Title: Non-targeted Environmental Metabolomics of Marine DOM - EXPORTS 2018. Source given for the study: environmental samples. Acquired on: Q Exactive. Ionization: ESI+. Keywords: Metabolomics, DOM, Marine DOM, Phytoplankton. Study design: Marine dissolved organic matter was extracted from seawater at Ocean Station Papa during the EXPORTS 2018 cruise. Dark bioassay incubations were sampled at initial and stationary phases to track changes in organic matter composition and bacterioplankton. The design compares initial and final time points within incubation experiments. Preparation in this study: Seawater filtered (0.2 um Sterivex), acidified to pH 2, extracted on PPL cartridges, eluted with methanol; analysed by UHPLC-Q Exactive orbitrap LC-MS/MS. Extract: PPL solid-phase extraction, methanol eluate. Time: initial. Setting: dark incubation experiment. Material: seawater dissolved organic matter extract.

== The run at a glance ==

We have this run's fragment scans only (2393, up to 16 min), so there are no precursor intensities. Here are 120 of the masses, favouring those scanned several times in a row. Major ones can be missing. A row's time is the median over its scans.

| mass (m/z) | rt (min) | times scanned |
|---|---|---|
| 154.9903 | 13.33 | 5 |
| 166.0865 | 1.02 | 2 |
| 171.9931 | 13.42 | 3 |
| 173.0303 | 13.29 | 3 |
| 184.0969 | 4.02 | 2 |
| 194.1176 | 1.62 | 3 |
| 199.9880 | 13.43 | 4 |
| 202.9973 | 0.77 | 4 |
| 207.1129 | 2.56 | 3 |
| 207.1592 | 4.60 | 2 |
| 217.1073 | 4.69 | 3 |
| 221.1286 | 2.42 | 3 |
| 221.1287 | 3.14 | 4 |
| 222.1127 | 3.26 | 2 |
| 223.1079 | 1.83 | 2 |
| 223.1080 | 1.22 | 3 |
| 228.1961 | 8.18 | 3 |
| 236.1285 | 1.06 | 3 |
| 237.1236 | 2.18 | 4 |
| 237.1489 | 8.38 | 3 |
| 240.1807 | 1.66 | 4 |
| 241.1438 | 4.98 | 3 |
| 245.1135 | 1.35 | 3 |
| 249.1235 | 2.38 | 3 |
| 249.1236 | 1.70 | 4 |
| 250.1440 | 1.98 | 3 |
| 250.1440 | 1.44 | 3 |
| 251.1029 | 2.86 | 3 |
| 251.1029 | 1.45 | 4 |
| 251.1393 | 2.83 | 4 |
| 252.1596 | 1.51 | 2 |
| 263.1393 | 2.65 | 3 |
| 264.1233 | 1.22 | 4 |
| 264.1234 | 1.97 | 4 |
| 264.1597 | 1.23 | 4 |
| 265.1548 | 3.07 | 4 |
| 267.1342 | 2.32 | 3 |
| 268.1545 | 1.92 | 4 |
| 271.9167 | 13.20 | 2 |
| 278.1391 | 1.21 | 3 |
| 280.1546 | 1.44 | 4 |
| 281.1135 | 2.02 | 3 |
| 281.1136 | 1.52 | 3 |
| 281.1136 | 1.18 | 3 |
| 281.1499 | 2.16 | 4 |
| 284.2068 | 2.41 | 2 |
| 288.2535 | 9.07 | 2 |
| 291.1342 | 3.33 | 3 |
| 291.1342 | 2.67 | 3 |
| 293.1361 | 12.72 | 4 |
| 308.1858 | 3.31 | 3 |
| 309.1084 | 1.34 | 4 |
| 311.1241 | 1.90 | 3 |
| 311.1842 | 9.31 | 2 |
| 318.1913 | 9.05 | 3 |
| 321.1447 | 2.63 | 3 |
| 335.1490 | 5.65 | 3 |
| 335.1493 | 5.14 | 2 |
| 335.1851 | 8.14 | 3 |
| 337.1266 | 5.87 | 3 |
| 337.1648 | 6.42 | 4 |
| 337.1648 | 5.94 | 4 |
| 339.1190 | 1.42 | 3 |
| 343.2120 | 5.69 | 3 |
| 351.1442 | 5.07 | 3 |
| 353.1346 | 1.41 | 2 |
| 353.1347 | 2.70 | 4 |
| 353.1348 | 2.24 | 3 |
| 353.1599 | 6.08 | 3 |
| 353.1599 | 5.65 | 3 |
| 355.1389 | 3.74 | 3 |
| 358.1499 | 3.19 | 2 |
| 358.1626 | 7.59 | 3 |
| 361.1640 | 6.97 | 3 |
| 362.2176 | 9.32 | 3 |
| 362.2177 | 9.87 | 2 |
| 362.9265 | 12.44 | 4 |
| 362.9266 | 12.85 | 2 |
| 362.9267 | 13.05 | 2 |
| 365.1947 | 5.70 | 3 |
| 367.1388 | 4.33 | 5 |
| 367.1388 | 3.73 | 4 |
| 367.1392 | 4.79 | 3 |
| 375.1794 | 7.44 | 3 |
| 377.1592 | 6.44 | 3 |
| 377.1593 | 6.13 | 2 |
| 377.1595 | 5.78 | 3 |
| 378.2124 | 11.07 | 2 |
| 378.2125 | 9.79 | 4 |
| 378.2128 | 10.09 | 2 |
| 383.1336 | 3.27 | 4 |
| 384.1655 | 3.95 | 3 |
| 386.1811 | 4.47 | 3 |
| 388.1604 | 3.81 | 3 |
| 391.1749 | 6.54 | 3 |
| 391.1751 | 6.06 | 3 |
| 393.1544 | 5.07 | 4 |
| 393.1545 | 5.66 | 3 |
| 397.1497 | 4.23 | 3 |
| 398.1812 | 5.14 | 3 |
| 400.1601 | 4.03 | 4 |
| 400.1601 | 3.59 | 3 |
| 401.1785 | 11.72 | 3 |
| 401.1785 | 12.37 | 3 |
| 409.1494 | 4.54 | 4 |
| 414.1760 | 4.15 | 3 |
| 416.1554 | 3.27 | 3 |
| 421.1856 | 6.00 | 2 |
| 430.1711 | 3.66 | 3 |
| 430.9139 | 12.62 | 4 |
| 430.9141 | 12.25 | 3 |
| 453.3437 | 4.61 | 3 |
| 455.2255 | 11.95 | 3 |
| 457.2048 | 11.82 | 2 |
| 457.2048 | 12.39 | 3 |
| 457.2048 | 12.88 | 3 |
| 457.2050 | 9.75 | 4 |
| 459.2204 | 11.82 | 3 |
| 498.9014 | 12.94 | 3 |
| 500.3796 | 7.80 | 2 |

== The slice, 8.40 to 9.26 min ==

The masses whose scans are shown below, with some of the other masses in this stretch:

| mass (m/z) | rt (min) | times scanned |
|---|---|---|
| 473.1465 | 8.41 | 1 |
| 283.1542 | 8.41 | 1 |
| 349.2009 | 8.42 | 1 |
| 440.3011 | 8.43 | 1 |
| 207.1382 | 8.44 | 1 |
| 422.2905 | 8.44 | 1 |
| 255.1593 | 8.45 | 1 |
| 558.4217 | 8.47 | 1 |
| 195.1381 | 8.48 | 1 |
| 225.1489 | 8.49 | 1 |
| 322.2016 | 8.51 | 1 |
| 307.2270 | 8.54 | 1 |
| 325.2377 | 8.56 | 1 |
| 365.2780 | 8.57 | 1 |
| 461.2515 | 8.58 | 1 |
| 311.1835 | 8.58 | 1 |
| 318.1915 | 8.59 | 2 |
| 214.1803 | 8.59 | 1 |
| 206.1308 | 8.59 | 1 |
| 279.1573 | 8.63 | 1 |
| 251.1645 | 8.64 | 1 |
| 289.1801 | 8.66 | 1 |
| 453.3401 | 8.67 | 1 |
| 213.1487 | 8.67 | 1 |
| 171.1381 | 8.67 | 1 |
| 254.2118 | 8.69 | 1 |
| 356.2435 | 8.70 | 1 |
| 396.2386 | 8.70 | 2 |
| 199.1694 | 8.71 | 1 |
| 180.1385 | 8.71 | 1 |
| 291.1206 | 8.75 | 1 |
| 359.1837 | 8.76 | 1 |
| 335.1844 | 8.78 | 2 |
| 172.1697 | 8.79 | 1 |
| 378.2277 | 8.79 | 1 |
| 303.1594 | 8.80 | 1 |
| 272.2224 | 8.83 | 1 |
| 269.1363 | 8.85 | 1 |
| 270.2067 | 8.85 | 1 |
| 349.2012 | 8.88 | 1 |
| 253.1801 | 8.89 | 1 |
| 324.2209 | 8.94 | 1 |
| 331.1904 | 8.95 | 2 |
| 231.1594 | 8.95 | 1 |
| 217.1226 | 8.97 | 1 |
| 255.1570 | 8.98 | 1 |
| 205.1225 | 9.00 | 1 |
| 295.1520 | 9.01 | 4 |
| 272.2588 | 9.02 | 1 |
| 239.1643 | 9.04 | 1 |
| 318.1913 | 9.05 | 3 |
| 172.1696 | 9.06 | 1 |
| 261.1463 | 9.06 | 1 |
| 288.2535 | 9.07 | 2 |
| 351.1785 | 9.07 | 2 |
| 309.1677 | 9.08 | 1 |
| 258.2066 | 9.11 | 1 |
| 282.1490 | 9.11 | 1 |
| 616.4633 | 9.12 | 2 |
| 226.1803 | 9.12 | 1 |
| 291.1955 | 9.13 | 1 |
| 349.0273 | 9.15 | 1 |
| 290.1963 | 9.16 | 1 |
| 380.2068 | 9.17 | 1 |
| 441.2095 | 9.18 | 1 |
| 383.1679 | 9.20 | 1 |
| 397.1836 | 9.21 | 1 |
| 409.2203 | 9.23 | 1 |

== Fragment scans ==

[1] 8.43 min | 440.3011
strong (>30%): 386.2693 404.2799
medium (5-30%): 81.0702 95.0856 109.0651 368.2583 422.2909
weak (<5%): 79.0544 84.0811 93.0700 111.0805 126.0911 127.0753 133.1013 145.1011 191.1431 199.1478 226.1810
Ion formula C24H42NO6+; adduct and structure open.
Assigned peaks:
  81.0702 C6H9+
  95.0856 C7H11+
  109.0651 C7H9O+
  368.2583 C24H34NO2+
  386.2693 C24H36NO3+ loss of 3 H2O
  404.2799 C24H38NO4+ loss of 2 H2O
  422.2909 C24H40NO5+ loss of H2O

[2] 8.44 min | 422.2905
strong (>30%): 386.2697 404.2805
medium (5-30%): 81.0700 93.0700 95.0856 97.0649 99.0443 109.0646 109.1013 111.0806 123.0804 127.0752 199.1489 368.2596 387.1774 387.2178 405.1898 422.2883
Ion formula C24H40NO5+; adduct and structure open.
Assigned peaks:
  81.0700 C6H9+
  93.0700 C7H9+
  95.0856 C7H11+
  97.0649 C6H9O+
  99.0443 C5H7O2+
  109.0646 C7H9O+
  109.1013 C8H13+
  111.0806 C7H11O+
  127.0752 C7H11O2+
  199.1489 C15H19+
  368.2596 C24H34NO2+ loss of 3 H2O
  386.2697 C24H36NO3+ loss of 2 H2O
  404.2805 C24H38NO4+ loss of H2O
  422.2883 C24H40NO5+ (precursor)

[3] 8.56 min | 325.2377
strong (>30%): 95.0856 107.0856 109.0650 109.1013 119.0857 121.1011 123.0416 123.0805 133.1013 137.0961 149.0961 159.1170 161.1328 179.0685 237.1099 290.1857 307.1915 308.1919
C19H33O4+; most likely C19H32O4 as [M+H]+. No structure assigned.
Assigned peaks:
  95.0856 C7H11+
  107.0856 C8H11+
  109.0650 C7H9O+
  109.1013 C8H13+
  119.0857 C9H11+
  121.1011 C9H13+
  133.1013 C10H13+
  137.0961 C9H13O+
  149.0961 C10H13O+
  159.1170 C12H15+
  161.1328 C12H17+

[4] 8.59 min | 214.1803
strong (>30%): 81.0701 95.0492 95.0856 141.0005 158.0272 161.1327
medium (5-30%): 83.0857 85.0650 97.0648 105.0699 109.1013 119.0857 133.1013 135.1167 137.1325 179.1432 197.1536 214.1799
Ion formula C12H24NO2+; adduct and structure open.
Assigned peaks:
  81.0701 C6H9+
  83.0857 C6H11+
  85.0650 C5H9O+
  95.0492 C6H7O+
  95.0856 C7H11+
  97.0648 C6H9O+
  105.0699 C8H9+
  109.1013 C8H13+
  119.0857 C9H11+
  133.1013 C10H13+
  135.1167 C10H15+
  137.1325 C10H17+ loss of C2H7NO2
  161.1327 C12H17+ loss of 2 H2O + NH3
  179.1432 C12H19O+ loss of H2O + NH3
  197.1536 C12H21O2+ loss of NH3
  214.1799 C12H24NO2+ (precursor)

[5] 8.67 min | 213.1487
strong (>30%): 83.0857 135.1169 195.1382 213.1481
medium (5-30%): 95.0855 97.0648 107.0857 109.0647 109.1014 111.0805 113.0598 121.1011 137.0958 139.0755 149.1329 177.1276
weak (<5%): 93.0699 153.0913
C12H21O3+; most likely C12H20O3 as [M+H]+. No structure assigned.
Assigned peaks:
  83.0857 C6H11+
  93.0699 C7H9+
  95.0855 C7H11+
  97.0648 C6H9O+
  107.0857 C8H11+
  109.0647 C7H9O+
  109.1014 C8H13+
  111.0805 C7H11O+
  113.0598 C6H9O2+
  121.1011 C9H13+ loss of C3H8O3
  135.1169 C10H15+ loss of C2H6O3
  137.0958 C9H13O+ loss of C3H8O2
  139.0755 C8H11O2+ loss of C4H10O
  149.1329 C11H17+ loss of CH2O2 + H2O
  153.0913 C9H13O2+ loss of C3H8O
  177.1276 C12H17O+ loss of 2 H2O
  195.1382 C12H19O2+ loss of H2O
  213.1481 C12H21O3+ (precursor)

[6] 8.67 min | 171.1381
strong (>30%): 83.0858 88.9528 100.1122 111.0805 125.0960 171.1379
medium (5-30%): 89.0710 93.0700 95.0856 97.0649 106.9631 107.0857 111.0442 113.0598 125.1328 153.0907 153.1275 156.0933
C10H19O2+; most likely C10H18O2 as [M+H]+. No structure assigned.
Assigned peaks:
  83.0858 C6H11+ loss of C4H8O2
  93.0700 C7H9+
  95.0856 C7H11+ loss of C3H8O2
  97.0649 C6H9O+ loss of C4H10O
  107.0857 C8H11+
  111.0805 C7H11O+ loss of C3H8O
  113.0598 C6H9O2+ loss of C4H10
  125.0960 C8H13O+ loss of C2H6O
  125.1328 C9H17+ loss of CH2O2
  153.1275 C10H17O+ loss of H2O
  171.1379 C10H19O2+ (precursor)

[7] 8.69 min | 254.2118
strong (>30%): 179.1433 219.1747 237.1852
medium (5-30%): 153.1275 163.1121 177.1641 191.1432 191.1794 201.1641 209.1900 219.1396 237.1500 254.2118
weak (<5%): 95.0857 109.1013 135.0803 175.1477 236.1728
Ion formula C15H28NO2+; adduct and structure open.
Assigned peaks:
  135.0803 C9H11O+
  153.1275 C10H17O+
  177.1641 C13H21+ loss of C2H7NO2
  179.1433 C12H19O+ loss of C3H9NO
  191.1432 C13H19O+
  191.1794 C14H23+ loss of CH5NO2
  201.1641 C15H21+ loss of 2 H2O + NH3
  209.1900 C14H25O+ loss of CH3NO
  219.1747 C15H23O+ loss of H2O + NH3
  237.1852 C15H25O2+ loss of NH3
  254.2118 C15H28NO2+ (precursor)

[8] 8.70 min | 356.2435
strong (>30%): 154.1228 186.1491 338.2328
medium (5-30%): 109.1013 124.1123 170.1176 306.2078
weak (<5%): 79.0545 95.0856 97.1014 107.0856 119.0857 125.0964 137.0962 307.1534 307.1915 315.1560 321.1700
C19H34NO5+; most likely C19H33NO5 as [M+H]+. No structure assigned.
Assigned peaks:
  95.0856 C7H11+
  107.0856 C8H11+
  109.1013 C8H13+
  124.1123 C8H14N+
  137.0962 C9H13O+
  154.1228 C9H16NO+
  170.1176 C9H16NO2+
  186.1491 C10H20NO2+
  338.2328 C19H32NO4+ loss of H2O

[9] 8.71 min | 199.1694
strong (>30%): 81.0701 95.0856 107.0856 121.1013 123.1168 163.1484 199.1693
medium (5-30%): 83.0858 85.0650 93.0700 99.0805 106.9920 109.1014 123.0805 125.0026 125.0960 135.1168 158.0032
C12H23O2+; most likely C12H22O2 as [M+H]+. No structure assigned.
Assigned peaks:
  81.0701 C6H9+
  83.0858 C6H11+
  85.0650 C5H9O+
  93.0700 C7H9+
  95.0856 C7H11+
  99.0805 C6H11O+
  107.0856 C8H11+
  109.1014 C8H13+ loss of C4H10O2
  121.1013 C9H13+
  123.1168 C9H15+ loss of C3H8O2
  125.0960 C8H13O+ loss of C4H10O
  135.1168 C10H15+
  163.1484 C12H19+ loss of 2 H2O
  199.1693 C12H23O2+ (precursor)

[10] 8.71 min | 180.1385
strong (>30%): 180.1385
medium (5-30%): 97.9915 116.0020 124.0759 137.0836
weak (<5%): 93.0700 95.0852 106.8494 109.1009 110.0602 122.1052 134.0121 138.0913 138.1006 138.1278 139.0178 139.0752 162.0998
Ion formula C11H18NO+; adduct and structure open.
Assigned peaks:
  93.0700 C7H9+ loss of C4H9NO
  95.0852 C7H11+ loss of C4H7NO
  110.0602 C6H8NO+ loss of C5H10
  124.0759 C7H10NO+ loss of C4H8
  137.0836 C8H11NO+•
  138.0913 C8H12NO+ loss of C3H6
  180.1385 C11H18NO+ (precursor)

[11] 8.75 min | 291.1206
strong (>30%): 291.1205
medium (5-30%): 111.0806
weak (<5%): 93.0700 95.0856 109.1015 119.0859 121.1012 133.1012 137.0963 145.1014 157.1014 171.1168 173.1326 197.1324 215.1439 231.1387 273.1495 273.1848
Tentative composition C14H20NaO5+. Another ion of the same compound would help confirm this.
Assigned peaks:
  93.0700 C7H9+
  95.0856 C7H11+
  109.1015 C8H13+
  111.0806 C7H11O+
  119.0859 C9H11+
  121.1012 C9H13+
  133.1012 C10H13+
  137.0963 C9H13O+
  145.1014 C11H13+
  157.1014 C12H13+
  171.1168 C13H15+
  173.1326 C13H17+
  291.1205 C14H20NaO5+ (precursor)

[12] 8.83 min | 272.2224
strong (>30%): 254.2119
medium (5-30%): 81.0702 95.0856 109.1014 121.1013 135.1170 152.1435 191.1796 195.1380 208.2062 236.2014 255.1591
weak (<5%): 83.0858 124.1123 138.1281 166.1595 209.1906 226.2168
C15H30NO3+; most likely C15H29NO3 as [M+H]+. No structure assigned.
Assigned peaks:
  81.0702 C6H9+
  83.0858 C6H11+
  95.0856 C7H11+
  109.1014 C8H13+
  121.1013 C9H13+
  124.1123 C8H14N+
  135.1170 C10H15+
  138.1281 C9H16N+
  152.1435 C10H18N+
  166.1595 C11H20N+
  191.1796 C14H23+
  195.1380 C12H19O2+
  208.2062 C14H26N+ loss of CH2O2 + H2O
  209.1906 C14H25O+ loss of CH5NO2
  226.2168 C14H28NO+ loss of CH2O2
  236.2014 C15H26NO+ loss of 2 H2O
  254.2119 C15H28NO2+ loss of H2O
Chance of each structure for C15H29NO3 [M+H]+:
  15-amino-15-oxopentadecanoic acid, NC(=O)CCCCCCCCCCCCCC(=O)O (in silico): 16%
  something else: 84%

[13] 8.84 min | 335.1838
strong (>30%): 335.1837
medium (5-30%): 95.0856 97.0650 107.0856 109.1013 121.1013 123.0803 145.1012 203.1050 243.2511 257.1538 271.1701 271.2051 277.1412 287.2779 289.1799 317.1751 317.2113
Tentative composition C17H28NaO5+. Another ion of the same compound would help confirm this.
Assigned peaks:
  95.0856 C7H11+
  97.0650 C6H9O+
  107.0856 C8H11+
  109.1013 C8H13+
  121.1013 C9H13+
  145.1012 C11H13+
  203.1050 C11H16NaO2+
  257.1538 C17H21O2+
  277.1412 C14H22NaO4+ loss of C3H6O
  335.1837 C17H28NaO5+ (precursor)

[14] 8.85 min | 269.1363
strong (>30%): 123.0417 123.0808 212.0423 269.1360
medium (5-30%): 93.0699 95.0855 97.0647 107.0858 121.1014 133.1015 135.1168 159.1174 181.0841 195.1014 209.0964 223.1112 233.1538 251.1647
Ion formula C12H22NaO5+; adduct and structure open. Another ion of the same compound would help confirm this.
Assigned peaks:
  93.0699 C7H9+
  95.0855 C7H11+
  97.0647 C6H9O+
  107.0858 C8H11+
  121.1014 C9H13+
  123.0417 C5H8NaO2+
  133.1015 C10H13+
  135.1168 C10H15+
  181.0841 C8H14NaO3+ loss of C4H8O2
  195.1014 C11H15O3+
  269.1360 C12H22NaO5+ (precursor)

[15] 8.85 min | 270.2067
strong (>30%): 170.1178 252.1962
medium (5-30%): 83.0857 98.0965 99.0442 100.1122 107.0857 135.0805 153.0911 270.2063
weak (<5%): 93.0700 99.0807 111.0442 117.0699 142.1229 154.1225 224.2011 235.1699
C15H28NO3+; most likely C15H27NO3 as [M+H]+. No structure assigned.
Assigned peaks:
  83.0857 C6H11+
  98.0965 C6H12N+
  99.0442 C5H7O2+
  99.0807 C6H11O+
  100.1122 C6H14N+
  107.0857 C8H11+
  135.0805 C9H11O+
  142.1229 C8H16NO+
  153.0911 C9H13O2+
  170.1178 C9H16NO2+
  252.1962 C15H26NO2+ loss of H2O
  270.2063 C15H28NO3+ (precursor)
Chance of each structure for C15H27NO3 [M+H]+:
  O=C(O)CCCCCCCC(=O)N1CCCCCC1 (in silico): 12%
  something else: 88%

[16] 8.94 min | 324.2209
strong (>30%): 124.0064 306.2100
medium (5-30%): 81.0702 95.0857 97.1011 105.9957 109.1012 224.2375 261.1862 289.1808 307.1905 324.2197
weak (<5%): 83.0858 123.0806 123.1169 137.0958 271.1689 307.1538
C15H34NO4S+; most likely C15H33NO4S as [M+H]+. No structure assigned. Class: Organic sulfonic acids and derivatives.
Assigned peaks:
  81.0702 C6H9+
  83.0858 C6H11+
  95.0857 C7H11+
  97.1011 C7H13+
  105.9957 C2H4NO2S+
  109.1012 C8H13+
  123.1169 C9H15+
  124.0064 C2H6NO3S+
  224.2375 C15H30N+
  306.2100 C15H32NO3S+ loss of H2O
  324.2197 C15H34NO4S+ (precursor)
Chance of each structure for C15H33NO4S [M+H]+:
  CCCCCCCCCCCCC(O)C(N)CS(=O)(=O)O (in silico): 13%
  CC(C)CCCCCCCCCC(O)C(N)CS(=O)(=O)O (in silico): 3%
  something else: 84%

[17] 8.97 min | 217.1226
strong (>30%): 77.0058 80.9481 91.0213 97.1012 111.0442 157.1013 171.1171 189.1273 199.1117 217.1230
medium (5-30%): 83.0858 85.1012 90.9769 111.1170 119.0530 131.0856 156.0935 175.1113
Ion formula C14H17O2+; adduct and structure open.
Assigned peaks:
  83.0858 C6H11+
  85.1012 C6H13+
  97.1012 C7H13+
  111.0442 C6H7O2+
  131.0856 C10H11+ loss of C4H6O2
  156.0935 C12H12+•
  157.1013 C12H13+ loss of C2H4O2
  171.1171 C13H15+ loss of CH2O2
  175.1113 C12H15O+ loss of C2H2O
  189.1273 C13H17O+ loss of CO
  199.1117 C14H15O+ loss of H2O
  217.1230 C14H17O2+ (precursor)

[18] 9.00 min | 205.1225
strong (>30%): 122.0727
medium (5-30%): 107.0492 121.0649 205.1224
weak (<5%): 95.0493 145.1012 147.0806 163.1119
Ion formula C13H17O2+; adduct and structure open.
Assigned peaks:
  107.0492 C7H7O+ loss of C6H10O
  121.0649 C8H9O+ loss of C5H8O
  122.0727 C8H10O+•
  205.1224 C13H17O2+ (precursor)

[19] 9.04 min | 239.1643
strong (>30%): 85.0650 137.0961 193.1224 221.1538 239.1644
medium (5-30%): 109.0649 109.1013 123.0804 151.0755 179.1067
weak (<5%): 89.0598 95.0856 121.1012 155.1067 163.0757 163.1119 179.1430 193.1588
Ion formula C14H23O3+; adduct and structure open.
Assigned peaks:
  85.0650 C5H9O+
  95.0856 C7H11+
  109.0649 C7H9O+
  109.1013 C8H13+
  121.1012 C9H13+
  137.0961 C9H13O+
  151.0755 C9H11O2+ loss of C5H12O
  155.1067 C9H15O2+ loss of C5H8O
  163.1119 C11H15O+ loss of C3H8O2
  179.1067 C11H15O2+ loss of C3H8O
  179.1430 C12H19O+ loss of C2H4O2
  193.1224 C12H17O2+ loss of C2H6O
  193.1588 C13H21O+ loss of CH2O2
  221.1538 C14H21O2+ loss of H2O
  239.1644 C14H23O3+ (precursor)

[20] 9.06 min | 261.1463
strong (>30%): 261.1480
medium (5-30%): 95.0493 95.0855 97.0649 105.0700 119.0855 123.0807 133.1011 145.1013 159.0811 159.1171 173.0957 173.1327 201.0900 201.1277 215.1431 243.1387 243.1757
Fragments with one fitting formula: 133.1011 C10H13+, 119.0855 C9H11+, 105.0700 C8H9+, 97.0649 C6H9O+, 95.0855 C7H11+, 95.0493 C6H7O+.

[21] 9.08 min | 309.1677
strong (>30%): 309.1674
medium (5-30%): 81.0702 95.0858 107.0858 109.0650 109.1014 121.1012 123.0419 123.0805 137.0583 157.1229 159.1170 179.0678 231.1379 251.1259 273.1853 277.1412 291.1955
Ion formula C15H26NaO5+; adduct and structure open. Another ion of the same compound would help confirm this.
Assigned peaks:
  81.0702 C6H9+
  95.0858 C7H11+
  107.0858 C8H11+
  109.0650 C7H9O+
  109.1014 C8H13+
  121.1012 C9H13+
  123.0419 C5H8NaO2+
  137.0583 C6H10NaO2+
  157.1229 C9H17O2+
  159.1170 C12H15+
  179.0678 C8H12NaO3+
  231.1379 C15H19O2+
  251.1259 C12H20NaO4+ loss of C3H6O
  277.1412 C14H22NaO4+ loss of CH4O
  309.1674 C15H26NaO5+ (precursor)

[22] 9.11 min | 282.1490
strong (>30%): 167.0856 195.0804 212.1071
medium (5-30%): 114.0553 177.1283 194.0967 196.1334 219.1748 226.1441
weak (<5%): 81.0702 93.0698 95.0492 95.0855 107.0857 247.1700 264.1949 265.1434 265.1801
C18H20NO2+; most likely C18H19NO2 as [M+H]+. No structure assigned.
Assigned peaks:
  95.0492 C6H7O+
  95.0855 C7H11+
  114.0553 C5H8NO2+
  167.0856 C13H11+
  177.1283 C12H17O+
  194.0967 C14H12N+ loss of C4H8O2
  195.0804 C14H11O+ loss of C4H9NO
  212.1071 C14H14NO+ loss of C4H6O
Chance of each structure for C18H19NO2 [M+H]+:
  CCCC(=O)NC(C(=O)c1ccccc1)c1ccccc1 (in silico): 7%
  2-methyl-N-(2-oxo-1,2-diphenylethyl)propanamide, CC(C)C(=O)NC(C(=O)c1ccccc1)c1ccccc1: 5%
  something else: 88%

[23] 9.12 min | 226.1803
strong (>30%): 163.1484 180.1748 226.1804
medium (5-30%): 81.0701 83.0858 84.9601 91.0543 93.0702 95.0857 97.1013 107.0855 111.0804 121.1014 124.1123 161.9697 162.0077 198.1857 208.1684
Ion formula C13H24NO2+; adduct and structure open.
Assigned peaks:
  81.0701 C6H9+
  83.0858 C6H11+
  91.0543 C7H7+
  93.0702 C7H9+
  95.0857 C7H11+
  97.1013 C7H13+
  107.0855 C8H11+
  111.0804 C7H11O+
  121.1014 C9H13+
  124.1123 C8H14N+
  163.1484 C12H19+ loss of CH5NO2
  180.1748 C12H22N+ loss of CH2O2
  198.1857 C12H24NO+ loss of CO
  226.1804 C13H24NO2+ (precursor)

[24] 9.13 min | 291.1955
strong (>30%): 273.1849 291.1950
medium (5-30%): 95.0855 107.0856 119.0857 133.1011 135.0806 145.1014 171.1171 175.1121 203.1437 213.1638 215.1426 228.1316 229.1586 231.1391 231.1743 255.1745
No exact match. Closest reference: androstanedione, CC12CCC3C(CCC4CC(=O)CCC43C)C1CCC2=O ([M+H]+ 289.2162), shifted by +1.9793 (+O -CH2). Ion C18H27O3+, neutral C18H26O3. Treat the relationship as a lead only.
Assigned peaks:
  95.0855 C7H11+
  107.0856 C8H11+
  119.0857 C9H11+
  133.1011 C10H13+
  135.0806 C9H11O+
  145.1014 C11H13+
  171.1171 C13H15+
  175.1121 C12H15O+
  203.1437 C14H19O+ loss of C4H8O2
  213.1638 C16H21+ loss of C2H6O3
  215.1426 C15H19O+ loss of C3H8O2
  229.1586 C16H21O+ loss of C2H6O2
  231.1391 C15H19O2+ loss of C3H8O
  231.1743 C16H23O+ loss of C2H4O2
  255.1745 C18H23O+ loss of 2 H2O
  273.1849 C18H25O2+ loss of H2O
  291.1950 C18H27O3+ (precursor)

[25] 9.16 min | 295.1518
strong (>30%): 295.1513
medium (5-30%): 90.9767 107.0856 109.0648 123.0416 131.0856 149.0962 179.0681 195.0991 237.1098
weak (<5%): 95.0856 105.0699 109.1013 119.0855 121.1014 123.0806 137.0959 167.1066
C14H24NaO5+; most likely C14H24O5 as [M+Na]+. No structure assigned. This scan alone may not settle the call.
Assigned peaks:
  95.0856 C7H11+
  105.0699 C8H9+
  107.0856 C8H11+
  109.0648 C7H9O+
  109.1013 C8H13+
  119.0855 C9H11+
  121.1014 C9H13+
  123.0416 C5H8NaO2+
  131.0856 C10H11+
  137.0959 C9H13O+
  149.0962 C10H13O+
  167.1066 C10H15O2+
  179.0681 C8H12NaO3+
  195.0991 C9H16NaO3+
  237.1098 C11H18NaO4+ loss of C3H6O
  295.1513 C14H24NaO5+ (precursor)

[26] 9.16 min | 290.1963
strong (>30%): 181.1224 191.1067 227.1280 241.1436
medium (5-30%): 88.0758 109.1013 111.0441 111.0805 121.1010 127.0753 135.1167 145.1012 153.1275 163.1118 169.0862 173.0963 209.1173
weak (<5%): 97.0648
Ion formula C14H28NO5+; adduct and structure open.
Assigned peaks:
  97.0648 C6H9O+
  109.1013 C8H13+
  111.0441 C6H7O2+
  111.0805 C7H11O+
  121.1010 C9H13+
  127.0753 C7H11O2+
  135.1167 C10H15+
  145.1012 C11H13+
  153.1275 C10H17O+
  163.1118 C11H15O+
  173.0963 C12H13O+
  181.1224 C11H17O2+
  191.1067 C12H15O2+
  209.1173 C12H17O3+
  227.1280 C12H19O4+
  241.1436 C13H21O4+

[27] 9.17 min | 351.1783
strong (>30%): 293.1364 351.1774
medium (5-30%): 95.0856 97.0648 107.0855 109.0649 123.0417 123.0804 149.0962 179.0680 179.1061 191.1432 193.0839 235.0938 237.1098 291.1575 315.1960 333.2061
Tentative composition C17H28NaO6+.
Assigned peaks:
  95.0856 C7H11+
  97.0648 C6H9O+
  107.0855 C8H11+
  109.0649 C7H9O+
  123.0417 C5H8NaO2+
  149.0962 C10H13O+
  179.0680 C8H12NaO3+
  179.1061 C11H15O2+
  191.1432 C13H19O+
  193.0839 C9H14NaO3+
  235.0938 C11H16NaO4+
  237.1098 C11H18NaO4+
  291.1575 C15H24NaO4+ loss of C2H4O2
  293.1364 C14H22NaO5+ loss of C3H6O
  351.1774 C17H28NaO6+ (precursor)
Chance of each structure for C17H28O6 [M+Na]+:
  Cyclohexane-1,2-dicarboxylic mono carboxyisooctyl ester, CC(CCCOC(=O)C1CCCCC1C(=O)O)CCCC(=O)O: 19%
  something else: 81%

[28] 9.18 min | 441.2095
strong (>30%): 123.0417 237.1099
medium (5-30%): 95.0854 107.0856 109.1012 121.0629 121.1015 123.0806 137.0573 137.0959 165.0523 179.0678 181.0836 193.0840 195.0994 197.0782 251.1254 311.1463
C20H34NaO9+; most likely C20H34O9 as [M+Na]+. No structure assigned.
Assigned peaks:
  95.0854 C7H11+
  107.0856 C8H11+
  109.1012 C8H13+
  121.0629 C6H10NaO+
  121.1015 C9H13+
  123.0417 C5H8NaO2+
  137.0573 C6H10NaO2+
  137.0959 C9H13O+
  165.0523 C7H10NaO3+
  179.0678 C8H12NaO3+
  181.0836 C8H14NaO3+
  193.0840 C9H14NaO3+
  195.0994 C9H16NaO3+
  197.0782 C8H14NaO4+
  237.1099 C11H18NaO4+
  251.1254 C12H20NaO4+
  311.1463 C14H24NaO6+

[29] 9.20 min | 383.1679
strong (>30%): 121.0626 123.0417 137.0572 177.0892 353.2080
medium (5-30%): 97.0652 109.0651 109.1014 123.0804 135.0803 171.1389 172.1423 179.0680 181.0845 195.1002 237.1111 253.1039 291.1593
Tentative composition C17H28NaO8+.
Assigned peaks:
  97.0652 C6H9O+
  109.0651 C7H9O+
  109.1014 C8H13+
  121.0626 C6H10NaO+
  123.0417 C5H8NaO2+
  135.0803 C9H11O+
  137.0572 C6H10NaO2+
  171.1389 C10H19O2+
  177.0892 C9H14NaO2+
  179.0680 C8H12NaO3+
  181.0845 C8H14NaO3+
  195.1002 C9H16NaO3+
  253.1039 C11H18NaO5+
  291.1593 C17H23O4+

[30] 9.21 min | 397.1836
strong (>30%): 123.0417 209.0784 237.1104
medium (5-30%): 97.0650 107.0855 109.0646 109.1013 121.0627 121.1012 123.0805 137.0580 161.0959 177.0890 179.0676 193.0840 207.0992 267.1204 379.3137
Fragments with one fitting formula: 161.0959 C11H13O+, 121.1012 C9H13+, 109.1013 C8H13+, 109.0646 C7H9O+, 107.0855 C8H11+, 97.0650 C6H9O+. Ranked ion formulas (unconfirmed): C18H30NaO8+ 0.25.

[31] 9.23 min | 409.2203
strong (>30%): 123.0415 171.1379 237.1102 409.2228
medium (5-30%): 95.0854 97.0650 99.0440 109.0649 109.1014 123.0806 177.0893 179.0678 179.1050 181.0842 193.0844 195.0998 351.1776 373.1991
Losses from the precursor: 2 H2O to 373.1991. Fragments with one fitting formula: 171.1379 C10H19O2+, 109.1014 C8H13+, 109.0649 C7H9O+, 99.0440 C5H7O2+, 97.0650 C6H9O+, 95.0854 C7H11+. Ranked ion formulas (unconfirmed): C20H34NaO7+ 0.17.

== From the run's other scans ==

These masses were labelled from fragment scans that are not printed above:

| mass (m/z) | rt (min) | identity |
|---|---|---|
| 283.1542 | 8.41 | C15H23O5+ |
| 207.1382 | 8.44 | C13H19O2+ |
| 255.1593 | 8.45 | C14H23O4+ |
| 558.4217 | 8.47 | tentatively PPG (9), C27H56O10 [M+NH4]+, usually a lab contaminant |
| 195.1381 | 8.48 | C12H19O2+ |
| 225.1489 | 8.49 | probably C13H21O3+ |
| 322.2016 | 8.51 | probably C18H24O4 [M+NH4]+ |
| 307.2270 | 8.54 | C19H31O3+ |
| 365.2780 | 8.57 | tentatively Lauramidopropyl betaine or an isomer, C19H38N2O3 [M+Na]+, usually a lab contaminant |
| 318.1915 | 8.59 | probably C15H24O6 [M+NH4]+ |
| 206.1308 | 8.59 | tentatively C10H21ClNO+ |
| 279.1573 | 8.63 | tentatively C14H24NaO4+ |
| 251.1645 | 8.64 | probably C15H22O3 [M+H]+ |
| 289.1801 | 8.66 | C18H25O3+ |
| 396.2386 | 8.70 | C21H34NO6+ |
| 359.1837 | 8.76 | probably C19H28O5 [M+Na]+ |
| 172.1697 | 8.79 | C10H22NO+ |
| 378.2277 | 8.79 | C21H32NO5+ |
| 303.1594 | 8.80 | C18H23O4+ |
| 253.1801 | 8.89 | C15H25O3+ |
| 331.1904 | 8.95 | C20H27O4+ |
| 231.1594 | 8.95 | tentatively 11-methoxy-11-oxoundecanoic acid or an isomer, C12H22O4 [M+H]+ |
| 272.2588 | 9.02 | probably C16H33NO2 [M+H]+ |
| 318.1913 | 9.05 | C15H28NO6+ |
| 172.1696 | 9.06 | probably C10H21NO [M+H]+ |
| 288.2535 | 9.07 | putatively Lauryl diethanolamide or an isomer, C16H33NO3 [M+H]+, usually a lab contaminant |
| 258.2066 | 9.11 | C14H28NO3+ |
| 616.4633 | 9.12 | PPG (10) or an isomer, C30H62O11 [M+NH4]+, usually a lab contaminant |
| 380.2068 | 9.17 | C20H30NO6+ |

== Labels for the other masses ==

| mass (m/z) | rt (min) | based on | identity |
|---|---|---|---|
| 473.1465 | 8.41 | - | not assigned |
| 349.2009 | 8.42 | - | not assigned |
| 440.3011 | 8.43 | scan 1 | C24H42NO6+ |
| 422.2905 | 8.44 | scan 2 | C24H40NO5+ |
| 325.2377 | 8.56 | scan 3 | probably C19H32O4 [M+H]+ |
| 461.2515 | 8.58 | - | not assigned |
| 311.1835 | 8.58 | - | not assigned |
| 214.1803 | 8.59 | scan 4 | C12H24NO2+ |
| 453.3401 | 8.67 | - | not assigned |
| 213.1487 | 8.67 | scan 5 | probably C12H20O3 [M+H]+ |
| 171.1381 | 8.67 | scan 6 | probably C10H18O2 [M+H]+ |
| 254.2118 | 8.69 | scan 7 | C15H28NO2+ |
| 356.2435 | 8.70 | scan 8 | probably C19H33NO5 [M+H]+ |
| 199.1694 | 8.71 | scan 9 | probably C12H22O2 [M+H]+ |
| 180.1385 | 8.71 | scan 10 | C11H18NO+ |
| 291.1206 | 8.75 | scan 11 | tentatively C14H20NaO5+ |
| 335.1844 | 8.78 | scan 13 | tentatively C17H28NaO5+ |
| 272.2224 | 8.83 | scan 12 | probably C15H29NO3 [M+H]+ |
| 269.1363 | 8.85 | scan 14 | probably C12H22NaO5+ |
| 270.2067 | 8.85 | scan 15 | probably C15H27NO3 [M+H]+ |
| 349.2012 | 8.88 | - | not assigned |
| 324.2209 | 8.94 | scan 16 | probably C15H33NO4S [M+H]+ |
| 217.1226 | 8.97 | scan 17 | C14H17O2+ |
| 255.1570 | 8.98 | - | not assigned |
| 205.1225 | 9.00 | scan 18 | C13H17O2+ |
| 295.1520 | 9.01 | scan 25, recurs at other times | probably C14H24O5 [M+Na]+ (perhaps background, or a peak's tail) |
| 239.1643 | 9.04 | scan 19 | C14H23O3+ |
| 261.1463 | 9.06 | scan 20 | not assigned |
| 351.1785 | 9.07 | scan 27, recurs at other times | tentatively C17H28NaO6+ (perhaps background, or a peak's tail) |
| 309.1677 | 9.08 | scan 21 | probably C15H26NaO5+ |
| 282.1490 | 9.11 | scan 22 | probably C18H19NO2 [M+H]+ |
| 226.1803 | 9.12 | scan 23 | C13H24NO2+ |
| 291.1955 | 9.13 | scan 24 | probably C18H26O3 [M+H]+ |
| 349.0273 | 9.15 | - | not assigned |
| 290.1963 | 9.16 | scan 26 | C14H28NO5+ |
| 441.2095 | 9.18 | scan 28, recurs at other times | probably C20H34O9 [M+Na]+ (perhaps background, or a peak's tail) |
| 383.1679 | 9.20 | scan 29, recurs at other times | tentatively C17H28NaO8+ (perhaps background, or a peak's tail) |
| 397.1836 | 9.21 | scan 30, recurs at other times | not assigned (perhaps background, or a peak's tail) |
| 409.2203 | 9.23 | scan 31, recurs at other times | not assigned (perhaps background, or a peak's tail) |